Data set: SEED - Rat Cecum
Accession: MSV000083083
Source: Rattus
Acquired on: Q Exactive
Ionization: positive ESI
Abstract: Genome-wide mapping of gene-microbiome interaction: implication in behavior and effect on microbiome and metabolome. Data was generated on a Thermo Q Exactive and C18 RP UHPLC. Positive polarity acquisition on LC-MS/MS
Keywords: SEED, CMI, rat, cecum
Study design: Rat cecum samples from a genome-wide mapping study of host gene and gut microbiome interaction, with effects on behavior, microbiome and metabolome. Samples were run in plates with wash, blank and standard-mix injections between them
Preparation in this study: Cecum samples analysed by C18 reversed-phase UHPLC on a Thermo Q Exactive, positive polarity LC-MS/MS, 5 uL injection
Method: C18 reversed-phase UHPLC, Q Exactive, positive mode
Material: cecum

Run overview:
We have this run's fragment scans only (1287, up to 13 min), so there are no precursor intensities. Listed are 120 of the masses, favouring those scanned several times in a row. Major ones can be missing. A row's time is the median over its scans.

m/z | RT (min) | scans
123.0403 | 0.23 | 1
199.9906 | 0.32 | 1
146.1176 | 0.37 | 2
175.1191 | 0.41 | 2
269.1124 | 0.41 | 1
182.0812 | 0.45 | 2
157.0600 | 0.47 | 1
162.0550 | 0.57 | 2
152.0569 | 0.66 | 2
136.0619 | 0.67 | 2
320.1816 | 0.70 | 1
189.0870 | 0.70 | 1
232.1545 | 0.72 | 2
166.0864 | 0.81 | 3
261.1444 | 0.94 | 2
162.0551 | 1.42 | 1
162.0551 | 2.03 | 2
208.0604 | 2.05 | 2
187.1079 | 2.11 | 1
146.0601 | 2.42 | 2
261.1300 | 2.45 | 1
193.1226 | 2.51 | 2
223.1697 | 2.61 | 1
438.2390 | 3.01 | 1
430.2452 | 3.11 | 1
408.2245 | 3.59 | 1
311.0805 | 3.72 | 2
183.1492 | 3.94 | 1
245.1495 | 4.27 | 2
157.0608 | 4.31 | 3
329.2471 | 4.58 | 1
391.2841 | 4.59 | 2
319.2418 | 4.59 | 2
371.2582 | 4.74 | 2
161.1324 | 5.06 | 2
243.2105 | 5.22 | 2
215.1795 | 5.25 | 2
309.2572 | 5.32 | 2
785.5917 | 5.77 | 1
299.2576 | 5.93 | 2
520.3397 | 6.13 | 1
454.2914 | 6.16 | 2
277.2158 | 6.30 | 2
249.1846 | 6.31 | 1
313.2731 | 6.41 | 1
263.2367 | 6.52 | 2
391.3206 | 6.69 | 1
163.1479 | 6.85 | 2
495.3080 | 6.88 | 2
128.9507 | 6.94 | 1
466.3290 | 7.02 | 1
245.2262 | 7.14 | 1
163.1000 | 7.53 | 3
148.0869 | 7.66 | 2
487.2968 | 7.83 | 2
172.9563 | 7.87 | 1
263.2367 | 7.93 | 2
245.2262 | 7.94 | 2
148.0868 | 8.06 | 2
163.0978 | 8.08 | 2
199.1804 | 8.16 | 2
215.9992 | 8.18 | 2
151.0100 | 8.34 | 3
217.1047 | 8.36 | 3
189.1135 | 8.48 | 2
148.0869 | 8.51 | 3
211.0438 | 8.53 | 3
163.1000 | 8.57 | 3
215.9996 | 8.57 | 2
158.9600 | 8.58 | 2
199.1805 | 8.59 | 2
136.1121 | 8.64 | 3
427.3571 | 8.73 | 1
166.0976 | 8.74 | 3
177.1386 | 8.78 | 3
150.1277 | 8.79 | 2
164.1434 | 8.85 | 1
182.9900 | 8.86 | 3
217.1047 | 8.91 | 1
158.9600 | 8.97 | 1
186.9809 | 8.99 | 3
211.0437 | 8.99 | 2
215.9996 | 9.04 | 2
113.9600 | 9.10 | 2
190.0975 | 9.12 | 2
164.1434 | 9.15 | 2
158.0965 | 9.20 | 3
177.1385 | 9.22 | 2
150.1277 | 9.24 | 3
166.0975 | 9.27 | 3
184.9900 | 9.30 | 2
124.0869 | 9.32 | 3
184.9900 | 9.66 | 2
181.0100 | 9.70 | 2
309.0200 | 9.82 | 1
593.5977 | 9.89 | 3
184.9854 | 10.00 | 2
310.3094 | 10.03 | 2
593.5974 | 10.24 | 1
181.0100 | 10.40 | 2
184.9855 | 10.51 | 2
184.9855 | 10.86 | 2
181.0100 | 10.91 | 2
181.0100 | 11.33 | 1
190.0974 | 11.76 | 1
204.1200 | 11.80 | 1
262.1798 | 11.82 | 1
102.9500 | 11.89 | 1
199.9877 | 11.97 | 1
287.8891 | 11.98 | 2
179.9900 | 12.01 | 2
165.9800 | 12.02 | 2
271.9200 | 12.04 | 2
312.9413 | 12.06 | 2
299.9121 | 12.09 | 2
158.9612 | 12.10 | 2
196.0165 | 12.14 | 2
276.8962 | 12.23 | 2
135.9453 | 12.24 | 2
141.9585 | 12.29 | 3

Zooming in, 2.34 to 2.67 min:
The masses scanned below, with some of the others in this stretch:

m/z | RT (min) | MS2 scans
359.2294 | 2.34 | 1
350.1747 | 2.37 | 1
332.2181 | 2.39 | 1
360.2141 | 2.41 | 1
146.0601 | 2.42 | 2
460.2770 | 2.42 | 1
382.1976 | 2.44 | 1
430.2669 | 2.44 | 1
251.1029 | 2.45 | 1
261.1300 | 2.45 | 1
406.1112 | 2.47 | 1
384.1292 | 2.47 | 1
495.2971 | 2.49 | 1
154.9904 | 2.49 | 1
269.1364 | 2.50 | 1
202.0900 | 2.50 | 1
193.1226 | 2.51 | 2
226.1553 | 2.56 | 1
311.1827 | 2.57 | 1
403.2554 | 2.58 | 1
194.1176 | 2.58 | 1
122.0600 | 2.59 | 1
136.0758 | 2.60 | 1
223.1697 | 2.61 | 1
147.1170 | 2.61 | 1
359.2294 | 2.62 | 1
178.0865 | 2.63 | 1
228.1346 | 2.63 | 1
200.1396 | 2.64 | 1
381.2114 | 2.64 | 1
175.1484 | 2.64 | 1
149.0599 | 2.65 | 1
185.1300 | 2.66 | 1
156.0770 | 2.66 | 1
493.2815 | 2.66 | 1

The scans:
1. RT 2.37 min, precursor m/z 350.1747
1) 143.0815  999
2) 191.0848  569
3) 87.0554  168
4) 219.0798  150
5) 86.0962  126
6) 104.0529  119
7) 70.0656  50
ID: Likely formula C14H27N3O5S ([M+H]+, ion C14H28N3O5S+). Confidence 0.99. Class: Carboxylic acids and derivatives.
Ranked candidates for C14H27N3O5S [M+H]+: Ser-Met-Leu, CSCCC(NC(=O)C(N)CO)C(=O)NC(CC(C)C)C(=O)O: 20%; Ser-Met-Ile, CCC(C)C(NC(=O)C(CCSC)NC(=O)C(N)CO)C(=O)O: 10%; something else: 70%
Peak assignments: 70.0656 = C4H8N+; 86.0962 = C5H12N+; 87.0554 = C3H7N2O+; 104.0529 = C4H10NS+; 143.0815 = C6H11N2O2+; 191.0848 = C7H15N2O2S+; 219.0798 = C8H15N2O3S+

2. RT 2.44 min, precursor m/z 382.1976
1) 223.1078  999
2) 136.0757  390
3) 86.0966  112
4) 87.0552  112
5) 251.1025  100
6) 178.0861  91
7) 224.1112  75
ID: Tentatively Ser-Tyr-Ile, CCC(C)C(NC(=O)C(Cc1ccc(O)cc1)NC(=O)C(N)CO)C(=O)O or a related isomer (C18H27N3O6, [M+H]+). Confidence 0.52. Class: Polypeptides.
Ranked candidates for C18H27N3O6 [M+H]+: Ser-Tyr-Ile, CCC(C)C(NC(=O)C(Cc1ccc(O)cc1)NC(=O)C(N)CO)C(=O)O: 18%; Ser-Tyr-Leu, CC(C)CC(NC(=O)C(Cc1ccc(O)cc1)NC(=O)C(N)CO)C(=O)O: 13%; something else: 69%
Peak assignments: 86.0966 = C5H12N+; 87.0552 = C3H7N2O+; 136.0757 = C8H10NO+; 178.0861 = C10H12NO2+; 223.1078 = C11H15N2O3+; 251.1025 = C12H15N2O4+

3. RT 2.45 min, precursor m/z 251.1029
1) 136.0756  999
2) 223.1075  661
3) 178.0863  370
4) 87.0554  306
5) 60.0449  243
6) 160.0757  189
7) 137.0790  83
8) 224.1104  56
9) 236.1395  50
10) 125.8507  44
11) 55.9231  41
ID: Losses from the precursor: CO to 223.1075. Formula candidates: C12H15N2O4+ 0.85. Top candidate: [M+H]+ of C12H14N2O4. Under C12H15N2O4+: fragment formulas: 223.1075 C11H15N2O3+, 178.0863 C10H12NO2+, 160.0757 C10H10NO+, 136.0756 C8H10NO+, 87.0554 C3H7N2O+, 60.0449 C2H6NO+. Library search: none.

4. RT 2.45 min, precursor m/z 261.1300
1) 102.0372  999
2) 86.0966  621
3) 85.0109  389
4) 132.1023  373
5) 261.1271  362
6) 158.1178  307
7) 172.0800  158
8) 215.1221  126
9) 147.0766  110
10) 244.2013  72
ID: Formula: undetermined. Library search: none.

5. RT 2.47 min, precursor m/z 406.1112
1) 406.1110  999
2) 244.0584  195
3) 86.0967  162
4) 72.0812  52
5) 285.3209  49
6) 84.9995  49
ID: Likely formula C17H21NO9 ([M+Na]+, ion C17H21NNaO9+). This ion alone may not settle the call. Confidence 0.74.
Peak assignments: 72.0812 = C4H10N+; 86.0967 = C5H12N+; 244.0584 = C11H11NNaO4+; 406.1110 = precursor

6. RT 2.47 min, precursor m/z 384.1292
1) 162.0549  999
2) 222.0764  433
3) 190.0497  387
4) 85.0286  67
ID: Comes out with scan 5, and together they fit one molecule, C17H21NO9, as [M+Na]+ there and [M+H]+ here. So this ion is probably C17H22NO9+.
Peak assignments: 85.0286 = C4H5O2+; 162.0549 = C9H8NO2+; 190.0497 = C10H8NO3+; 222.0764 = C11H12NO4+

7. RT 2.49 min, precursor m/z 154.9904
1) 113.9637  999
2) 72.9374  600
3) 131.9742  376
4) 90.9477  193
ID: Reads as inorganic or metal-containing ion. Confidence 0.80.

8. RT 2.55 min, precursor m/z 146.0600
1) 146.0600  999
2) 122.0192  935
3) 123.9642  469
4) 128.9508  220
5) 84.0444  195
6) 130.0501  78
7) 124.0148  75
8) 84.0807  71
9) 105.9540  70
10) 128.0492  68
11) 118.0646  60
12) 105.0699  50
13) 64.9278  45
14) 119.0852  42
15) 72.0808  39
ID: Composition C9H8NO+; not identified further. Much of the strong signal is not assigned to this ion.

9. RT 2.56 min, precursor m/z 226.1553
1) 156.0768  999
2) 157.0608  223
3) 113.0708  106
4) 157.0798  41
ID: Likely formula C11H19N3O2 ([M+H]+, ion C11H20N3O2+). A better scan would help confirm this. Confidence 0.79.
Ranked candidates for C11H19N3O2 [M+H]+: CCCC(C)C1(CC)C(=N)NC(O)=NC1=O: 27%; something else: 73%
Peak assignments: 113.0708 = C5H9N2O+; 156.0768 = C6H10N3O2+ (C5H10 lost)

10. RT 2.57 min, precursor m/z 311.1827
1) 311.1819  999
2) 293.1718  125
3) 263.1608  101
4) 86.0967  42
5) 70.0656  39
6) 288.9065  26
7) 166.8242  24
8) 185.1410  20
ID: Losses from the precursor: H2O to 293.1718. By mass alone: 86.0967 C5H12N+, 70.0656 C4H8N+. Possible markers: 86.0967 (leucine or isoleucine immonium), 70.0656 (proline immonium). Formula: undetermined. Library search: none.

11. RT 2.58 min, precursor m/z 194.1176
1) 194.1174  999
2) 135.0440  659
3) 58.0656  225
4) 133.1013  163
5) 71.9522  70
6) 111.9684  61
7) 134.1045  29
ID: [M]+ of C11H16NO2; best candidate, uncertain: (4-carboxyphenyl)methyl-trimethylazanium, C[N+](C)(C)Cc1ccc(C(=O)O)cc1. Confidence 0.55.
Ranked candidates for C11H16NO2 [M]+: (4-carboxyphenyl)methyl-trimethylazanium, C[N+](C)(C)Cc1ccc(C(=O)O)cc1: 55%; (3-carboxyphenyl)methyl-trimethylazanium, C[N+](C)(C)Cc1cccc(C(=O)O)c1: 6%; something else: 39%
Peak assignments: 58.0656 = C3H8N+; 133.1013 = C10H13+ (CH3NO2 lost); 135.0440 = C8H7O2+ (C3H9N lost); 194.1174 = precursor

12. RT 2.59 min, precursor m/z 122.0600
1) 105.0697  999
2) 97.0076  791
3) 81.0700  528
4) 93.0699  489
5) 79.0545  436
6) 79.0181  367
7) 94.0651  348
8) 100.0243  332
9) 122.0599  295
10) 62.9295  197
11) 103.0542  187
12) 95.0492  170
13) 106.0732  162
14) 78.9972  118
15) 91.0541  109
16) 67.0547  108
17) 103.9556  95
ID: Composition C7H8NO+; not identified further.

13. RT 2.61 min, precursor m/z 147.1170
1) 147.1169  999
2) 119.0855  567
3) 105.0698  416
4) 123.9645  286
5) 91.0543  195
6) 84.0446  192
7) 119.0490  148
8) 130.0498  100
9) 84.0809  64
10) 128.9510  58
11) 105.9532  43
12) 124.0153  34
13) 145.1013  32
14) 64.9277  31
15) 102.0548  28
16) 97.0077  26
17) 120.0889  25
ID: Losses from the precursor: C2H4 to 119.0855, C3H6 to 105.0698, C4H8 to 91.0543. By mass alone: 145.1013 C11H13+, 119.0855 C9H11+, 105.0698 C8H9+, 91.0543 C7H7+. Possible markers: 91.0543 (benzyl or tropylium). Formula: undetermined. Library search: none.

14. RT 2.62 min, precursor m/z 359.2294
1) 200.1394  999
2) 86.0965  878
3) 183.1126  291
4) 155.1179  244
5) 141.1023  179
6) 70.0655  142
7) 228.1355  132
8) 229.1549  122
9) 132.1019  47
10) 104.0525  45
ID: Tentatively Asn-Ile-Leu, CCC(C)C(NC(=O)C(N)CC(N)=O)C(=O)NC(CC(C)C)C(=O)O or a related isomer (C16H30N4O5, [M+H]+). Confidence 0.52. Class: Polypeptides.
Peak assignments: 70.0655 = C4H8N+; 86.0965 = C5H12N+; 132.1019 = C6H14NO2+; 141.1023 = C7H13N2O+; 155.1179 = C8H15N2O+; 183.1126 = C9H15N2O2+; 200.1394 = C9H18N3O2+; 229.1549 = C11H21N2O3+

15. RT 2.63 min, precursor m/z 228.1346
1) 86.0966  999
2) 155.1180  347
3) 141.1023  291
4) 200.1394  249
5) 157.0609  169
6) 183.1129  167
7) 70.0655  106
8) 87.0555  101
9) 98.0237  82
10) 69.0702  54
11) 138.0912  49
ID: Tentative composition C10H18N3O3+. This ion alone may not settle the call. Confidence 0.63.
Peak assignments: 69.0702 = C5H9+; 70.0655 = C4H8N+; 86.0966 = C5H12N+; 87.0555 = C3H7N2O+; 98.0237 = C4H4NO2+; 138.0912 = C8H12NO+ (C2H6N2O2 lost); 141.1023 = C7H13N2O+ (C3H5NO2 lost); 155.1180 = C8H15N2O+ (C2H3NO2 lost); 157.0609 = C6H9N2O3+ (C4H9N lost); 183.1129 = C9H15N2O2+ (CH3NO lost); 200.1394 = C9H18N3O2+ (CO lost)

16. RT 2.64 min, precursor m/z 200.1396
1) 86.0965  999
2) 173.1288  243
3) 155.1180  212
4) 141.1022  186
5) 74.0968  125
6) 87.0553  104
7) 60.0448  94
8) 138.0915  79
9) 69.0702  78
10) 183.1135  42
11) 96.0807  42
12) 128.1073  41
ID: Composition C9H18N3O2+; not identified further. Confidence 0.95. Class: Carboxylic acids and derivatives.
Peak assignments: 60.0448 = C2H6NO+; 69.0702 = C5H9+; 74.0968 = C4H12N+; 86.0965 = C5H12N+; 87.0553 = C3H7N2O+; 96.0807 = C6H10N+; 128.1073 = C7H14NO+ (C2H4N2O lost); 138.0915 = C8H12NO+ (CH6N2O lost); 141.1022 = C7H13N2O+ (C2H5NO lost); 155.1180 = C8H15N2O+ (CH3NO lost); 173.1288 = C8H17N2O2+ (HCN lost); 183.1135 = C9H15N2O2+ (NH3 lost)

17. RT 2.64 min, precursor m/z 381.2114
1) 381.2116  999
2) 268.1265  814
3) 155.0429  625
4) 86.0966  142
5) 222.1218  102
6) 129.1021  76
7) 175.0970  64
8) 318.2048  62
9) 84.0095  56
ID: Elutes with scan 14, and the two masses fit one molecule, C16H30N4O5, as [M+H]+ there and [M+Na]+ here. So this ion is probably C16H30N4NaO5+.
Peak assignments: 86.0966 = C5H12N+; 129.1021 = C6H13N2O+; 155.0429 = C4H8N2NaO3+; 222.1218 = C9H17N3NaO2+; 268.1265 = C10H19N3NaO4+; 381.2116 = precursor

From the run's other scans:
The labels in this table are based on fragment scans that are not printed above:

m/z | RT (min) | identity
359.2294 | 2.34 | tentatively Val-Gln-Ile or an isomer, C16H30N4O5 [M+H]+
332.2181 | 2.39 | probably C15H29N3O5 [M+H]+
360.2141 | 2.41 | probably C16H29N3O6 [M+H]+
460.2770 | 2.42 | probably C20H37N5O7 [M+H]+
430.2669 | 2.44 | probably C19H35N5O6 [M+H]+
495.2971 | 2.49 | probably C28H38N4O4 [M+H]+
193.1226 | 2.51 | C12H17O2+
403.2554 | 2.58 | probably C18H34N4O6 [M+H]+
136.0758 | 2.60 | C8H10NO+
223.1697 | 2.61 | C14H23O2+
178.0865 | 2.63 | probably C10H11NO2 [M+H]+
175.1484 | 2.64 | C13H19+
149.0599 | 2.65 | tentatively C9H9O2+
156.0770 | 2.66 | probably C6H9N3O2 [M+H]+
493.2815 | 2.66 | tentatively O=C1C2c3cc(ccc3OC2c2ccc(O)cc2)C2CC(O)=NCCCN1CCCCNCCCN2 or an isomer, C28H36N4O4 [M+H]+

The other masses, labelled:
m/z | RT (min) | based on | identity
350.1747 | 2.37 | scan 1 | probably C14H27N3O5S [M+H]+
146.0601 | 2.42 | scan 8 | probably C9H8NO+ (the spectrum may be mixed)
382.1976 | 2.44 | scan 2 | tentatively Ser-Tyr-Ile or an isomer, C18H27N3O6 [M+H]+
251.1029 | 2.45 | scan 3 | unknown
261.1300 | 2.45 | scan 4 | unknown
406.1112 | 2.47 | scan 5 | probably C17H21NO9 [M+Na]+
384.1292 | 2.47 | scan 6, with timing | probably [M+H]+ of the molecule that gives 406.1112 (C17H21NO9)
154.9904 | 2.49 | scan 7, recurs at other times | probably an inorganic or metal-containing ion (perhaps background, or a peak's tail)
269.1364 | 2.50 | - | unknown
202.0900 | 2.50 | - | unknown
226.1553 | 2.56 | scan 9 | probably C11H19N3O2 [M+H]+
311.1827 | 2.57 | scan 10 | unknown
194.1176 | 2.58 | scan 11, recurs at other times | tentatively (4-carboxyphenyl)methyl-trimethylazanium, C11H16NO2 [M]+, usually a lab contaminant (perhaps background, or a peak's tail)
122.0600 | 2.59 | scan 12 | probably C7H8NO+
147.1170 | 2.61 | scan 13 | unknown
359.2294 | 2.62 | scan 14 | tentatively Asn-Ile-Leu or an isomer, C16H30N4O5 [M+H]+
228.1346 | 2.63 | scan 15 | tentatively C10H18N3O3+
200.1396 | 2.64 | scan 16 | C9H18N3O2+
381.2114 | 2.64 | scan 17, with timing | probably [M+Na]+ of the molecule that gives 359.2294 (tentatively Asn-Ile-Leu or an isomer)
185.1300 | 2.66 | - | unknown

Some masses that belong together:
- At 2.47 min, 2 masses probably come from one molecule, C17H21NO9: 406.1112 [M+Na]+ and 384.1292 [M+H]+.
- At 2.62 min, 2 masses probably come from one molecule, tentatively Asn-Ile-Leu or an isomer (C16H30N4O5): 359.2294 [M+H]+ and 381.2114 [M+Na]+.